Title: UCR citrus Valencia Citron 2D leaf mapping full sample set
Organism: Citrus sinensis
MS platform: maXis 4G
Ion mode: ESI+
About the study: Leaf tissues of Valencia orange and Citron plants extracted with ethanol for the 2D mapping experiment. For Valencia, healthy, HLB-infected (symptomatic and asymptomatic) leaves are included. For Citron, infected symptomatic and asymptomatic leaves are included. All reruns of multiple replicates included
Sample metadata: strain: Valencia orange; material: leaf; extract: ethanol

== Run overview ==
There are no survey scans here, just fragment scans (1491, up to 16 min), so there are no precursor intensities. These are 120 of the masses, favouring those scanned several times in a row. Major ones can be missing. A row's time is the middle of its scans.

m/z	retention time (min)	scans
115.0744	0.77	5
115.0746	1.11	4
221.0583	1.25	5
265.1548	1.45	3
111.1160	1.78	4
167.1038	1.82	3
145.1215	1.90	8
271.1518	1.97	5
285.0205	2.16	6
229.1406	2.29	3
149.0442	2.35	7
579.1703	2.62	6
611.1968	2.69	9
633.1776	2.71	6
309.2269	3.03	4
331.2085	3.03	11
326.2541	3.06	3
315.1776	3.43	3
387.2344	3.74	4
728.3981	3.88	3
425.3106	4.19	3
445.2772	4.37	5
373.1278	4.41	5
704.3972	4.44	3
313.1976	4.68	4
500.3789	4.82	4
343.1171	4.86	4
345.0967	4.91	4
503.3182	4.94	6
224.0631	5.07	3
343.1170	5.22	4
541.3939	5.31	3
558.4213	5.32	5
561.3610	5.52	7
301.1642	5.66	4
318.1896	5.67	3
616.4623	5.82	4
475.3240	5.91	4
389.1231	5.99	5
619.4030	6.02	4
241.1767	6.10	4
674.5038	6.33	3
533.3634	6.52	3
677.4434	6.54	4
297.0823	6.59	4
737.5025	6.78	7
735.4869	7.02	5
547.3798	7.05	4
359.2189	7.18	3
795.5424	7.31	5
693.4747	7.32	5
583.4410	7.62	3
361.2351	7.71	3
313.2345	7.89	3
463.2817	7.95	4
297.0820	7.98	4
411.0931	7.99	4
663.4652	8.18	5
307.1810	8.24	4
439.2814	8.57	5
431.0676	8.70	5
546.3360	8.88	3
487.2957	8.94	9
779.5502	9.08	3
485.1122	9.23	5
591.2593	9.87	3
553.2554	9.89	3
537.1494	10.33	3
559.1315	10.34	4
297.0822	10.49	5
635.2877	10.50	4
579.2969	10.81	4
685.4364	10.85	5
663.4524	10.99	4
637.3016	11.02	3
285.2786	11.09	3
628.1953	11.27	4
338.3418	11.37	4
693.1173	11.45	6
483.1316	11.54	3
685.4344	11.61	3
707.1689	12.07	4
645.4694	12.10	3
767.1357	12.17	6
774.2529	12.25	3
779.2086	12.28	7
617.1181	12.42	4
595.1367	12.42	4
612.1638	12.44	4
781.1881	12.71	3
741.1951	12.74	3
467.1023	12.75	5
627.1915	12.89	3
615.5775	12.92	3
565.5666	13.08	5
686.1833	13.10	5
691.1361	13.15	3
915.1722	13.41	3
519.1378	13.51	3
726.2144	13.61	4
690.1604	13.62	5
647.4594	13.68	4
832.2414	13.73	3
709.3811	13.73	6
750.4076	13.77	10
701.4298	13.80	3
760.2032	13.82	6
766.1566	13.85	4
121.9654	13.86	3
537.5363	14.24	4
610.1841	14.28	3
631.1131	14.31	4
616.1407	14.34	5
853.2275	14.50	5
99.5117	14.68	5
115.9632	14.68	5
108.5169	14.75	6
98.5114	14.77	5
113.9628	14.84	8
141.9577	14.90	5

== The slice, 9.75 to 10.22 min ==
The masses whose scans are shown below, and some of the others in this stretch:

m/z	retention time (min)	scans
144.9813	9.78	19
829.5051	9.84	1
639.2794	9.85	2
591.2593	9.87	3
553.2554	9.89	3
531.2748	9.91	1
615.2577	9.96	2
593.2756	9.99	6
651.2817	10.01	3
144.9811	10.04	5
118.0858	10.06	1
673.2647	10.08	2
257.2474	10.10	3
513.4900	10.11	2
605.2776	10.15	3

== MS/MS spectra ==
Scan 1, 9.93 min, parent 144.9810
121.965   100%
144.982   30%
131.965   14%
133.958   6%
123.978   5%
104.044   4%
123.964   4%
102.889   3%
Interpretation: Reads as inorganic or metal-containing ion.

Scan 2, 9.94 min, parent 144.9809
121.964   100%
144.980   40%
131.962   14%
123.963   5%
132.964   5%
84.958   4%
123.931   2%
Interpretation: Reads as inorganic or metal-containing ion.

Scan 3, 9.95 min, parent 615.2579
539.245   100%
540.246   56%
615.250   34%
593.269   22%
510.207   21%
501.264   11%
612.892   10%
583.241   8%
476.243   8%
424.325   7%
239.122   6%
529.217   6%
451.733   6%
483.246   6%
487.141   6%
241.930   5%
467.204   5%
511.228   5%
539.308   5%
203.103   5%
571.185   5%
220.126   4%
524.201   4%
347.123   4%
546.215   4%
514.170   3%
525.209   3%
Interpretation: Best ion formula, uncertain: C35H36N4NaO5+. Another ion of the same compound would help confirm this.
Annotated peaks: m/z 615.250 C35H36N4NaO5+ precursor; m/z 539.245 C35H31N4O2+; m/z 511.228 C28H32N4NaO4+; m/z 510.207 C33H29NNaO3+; m/z 476.243 C29H34NO5+

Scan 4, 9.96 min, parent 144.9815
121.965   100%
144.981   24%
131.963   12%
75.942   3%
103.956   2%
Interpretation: Reads as inorganic or metal-containing ion.

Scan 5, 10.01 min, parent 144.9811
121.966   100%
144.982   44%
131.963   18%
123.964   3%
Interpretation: Reads as inorganic or metal-containing ion.

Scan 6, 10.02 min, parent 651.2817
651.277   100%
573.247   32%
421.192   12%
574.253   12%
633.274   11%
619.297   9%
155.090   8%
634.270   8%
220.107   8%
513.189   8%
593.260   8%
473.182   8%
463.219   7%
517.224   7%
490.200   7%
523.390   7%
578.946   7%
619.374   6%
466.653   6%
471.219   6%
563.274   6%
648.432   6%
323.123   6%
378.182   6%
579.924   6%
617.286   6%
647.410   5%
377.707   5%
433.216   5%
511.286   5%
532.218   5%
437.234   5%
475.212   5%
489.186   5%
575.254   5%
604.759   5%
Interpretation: Best ion formula, uncertain: C37H39N4O7+.
Annotated peaks: m/z 651.277 C37H39N4O7+ precursor; m/z 633.274 C37H37N4O6+ (H2O lost); m/z 593.260 C36H37N2O6+ (CH2N2O lost); m/z 573.247 C35H33N4O4+ (C2H6O3 lost); m/z 513.189 C31H29O7+; m/z 490.200 C32H28NO4+; m/z 471.219 C31H27N4O+; m/z 433.216 C31H29O2+; m/z 323.123 C15H19N2O6+; m/z 220.107 C11H14N3O2+

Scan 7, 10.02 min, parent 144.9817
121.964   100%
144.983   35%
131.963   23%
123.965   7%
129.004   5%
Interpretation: Reads as inorganic or metal-containing ion.

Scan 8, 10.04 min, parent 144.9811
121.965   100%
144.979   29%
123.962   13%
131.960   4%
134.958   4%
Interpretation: Reads as inorganic or metal-containing ion.

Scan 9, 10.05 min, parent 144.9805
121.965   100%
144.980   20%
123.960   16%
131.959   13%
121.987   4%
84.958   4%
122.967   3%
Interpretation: Best ion formula, uncertain: C2H7ClO3P+. A better scan would help confirm this. Much of the strong signal is not assigned to this ion.

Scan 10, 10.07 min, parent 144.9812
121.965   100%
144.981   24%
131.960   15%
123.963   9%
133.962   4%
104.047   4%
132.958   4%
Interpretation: Reads as inorganic or metal-containing ion.

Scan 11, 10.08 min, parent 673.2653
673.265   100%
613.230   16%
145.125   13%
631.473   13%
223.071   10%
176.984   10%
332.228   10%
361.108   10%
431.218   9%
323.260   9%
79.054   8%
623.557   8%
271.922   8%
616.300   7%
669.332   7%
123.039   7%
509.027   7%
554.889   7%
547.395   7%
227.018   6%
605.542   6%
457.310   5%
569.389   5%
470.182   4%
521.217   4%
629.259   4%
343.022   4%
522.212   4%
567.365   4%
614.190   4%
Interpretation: Precursor loses C3H9N to 614.190, C8H13NO5 to 470.182.

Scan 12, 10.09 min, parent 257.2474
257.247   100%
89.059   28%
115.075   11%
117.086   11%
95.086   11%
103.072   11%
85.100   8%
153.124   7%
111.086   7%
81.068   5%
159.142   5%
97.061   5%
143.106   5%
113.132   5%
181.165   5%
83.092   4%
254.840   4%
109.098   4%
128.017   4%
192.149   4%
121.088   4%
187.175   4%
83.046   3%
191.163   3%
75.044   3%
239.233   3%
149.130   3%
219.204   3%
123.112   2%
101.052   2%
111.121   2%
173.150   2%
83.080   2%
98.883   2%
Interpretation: Ion C16H33O2+, likely [M+H]+ of C16H32O2; structure open.

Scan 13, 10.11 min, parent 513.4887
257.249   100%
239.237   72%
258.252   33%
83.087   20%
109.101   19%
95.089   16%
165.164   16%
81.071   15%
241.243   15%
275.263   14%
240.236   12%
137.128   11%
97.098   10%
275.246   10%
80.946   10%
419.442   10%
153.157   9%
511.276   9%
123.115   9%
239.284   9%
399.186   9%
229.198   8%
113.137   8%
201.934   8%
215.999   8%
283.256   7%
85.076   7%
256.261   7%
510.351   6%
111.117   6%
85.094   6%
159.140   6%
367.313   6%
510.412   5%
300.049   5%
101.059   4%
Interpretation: Elutes with scan 12, and together they fit one molecule, C16H32O2, as [M+H]+ there and [2M+H]+ here. So this ion is probably C32H65O4+.
Annotated peaks: m/z 257.249 C16H33O2+; m/z 239.237 C16H31O+; m/z 165.164 C12H21+; m/z 111.117 C8H15+; m/z 109.101 C8H13+; m/z 101.059 C5H9O2+; m/z 83.087 C6H11+; m/z 81.071 C6H9+

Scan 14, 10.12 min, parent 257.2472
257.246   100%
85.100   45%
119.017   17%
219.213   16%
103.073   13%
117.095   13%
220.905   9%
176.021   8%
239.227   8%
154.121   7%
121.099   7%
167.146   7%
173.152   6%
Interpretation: Ion C16H33O2+, likely [M+H]+ of C16H32O2; structure open.

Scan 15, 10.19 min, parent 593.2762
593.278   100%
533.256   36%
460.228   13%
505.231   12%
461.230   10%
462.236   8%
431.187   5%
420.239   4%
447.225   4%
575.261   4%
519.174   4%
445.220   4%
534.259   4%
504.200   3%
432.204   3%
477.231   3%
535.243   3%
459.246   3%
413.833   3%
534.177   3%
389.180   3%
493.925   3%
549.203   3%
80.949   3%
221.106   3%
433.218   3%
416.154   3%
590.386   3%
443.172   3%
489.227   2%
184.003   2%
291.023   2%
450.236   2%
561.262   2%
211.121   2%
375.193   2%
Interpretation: Best ion formula, uncertain: C35H37N4O5+. A better scan would help confirm this.
Annotated peaks: m/z 593.278 C35H37N4O5+ precursor; m/z 575.261 C35H35N4O4+ (H2O lost); m/z 533.256 C33H33N4O3+ (C2H4O2 lost); m/z 489.227 C31H29N4O2+; m/z 462.236 C27H32N3O4+; m/z 460.228 C32H30NO2+; m/z 450.236 C26H32N3O4+; m/z 447.225 C27H31N2O4+; m/z 445.220 C26H29N4O3+; m/z 433.218 C31H29O2+; m/z 432.204 C29H26N3O+; m/z 389.180 C19H25N4O5+; m/z 221.106 C15H13N2+; m/z 211.121 C14H15N2+

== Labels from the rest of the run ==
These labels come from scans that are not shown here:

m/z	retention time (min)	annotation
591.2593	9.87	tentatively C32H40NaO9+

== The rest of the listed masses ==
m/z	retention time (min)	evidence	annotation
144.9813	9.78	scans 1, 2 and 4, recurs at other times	probably an inorganic or metal-containing ion (perhaps background, or a peak's tail)
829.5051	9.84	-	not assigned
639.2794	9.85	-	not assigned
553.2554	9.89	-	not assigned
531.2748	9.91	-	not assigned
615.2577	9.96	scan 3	tentatively C35H36N4NaO5+
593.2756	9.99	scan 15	tentatively C35H37N4O5+
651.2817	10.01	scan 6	tentatively C37H39N4O7+
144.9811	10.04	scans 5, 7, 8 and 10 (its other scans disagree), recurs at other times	probably an inorganic or metal-containing ion (perhaps background, or a peak's tail)
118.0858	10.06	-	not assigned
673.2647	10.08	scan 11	not assigned
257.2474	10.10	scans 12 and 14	probably C16H32O2 [M+H]+
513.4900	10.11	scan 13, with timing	probably [2M+H]+ of the molecule that gives 257.2474 (C16H32O2)
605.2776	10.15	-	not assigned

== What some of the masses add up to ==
- At 10.10 min, 2 masses probably come from one molecule, C16H32O2: 257.2474 [M+H]+ and 513.4900 [2M+H]+.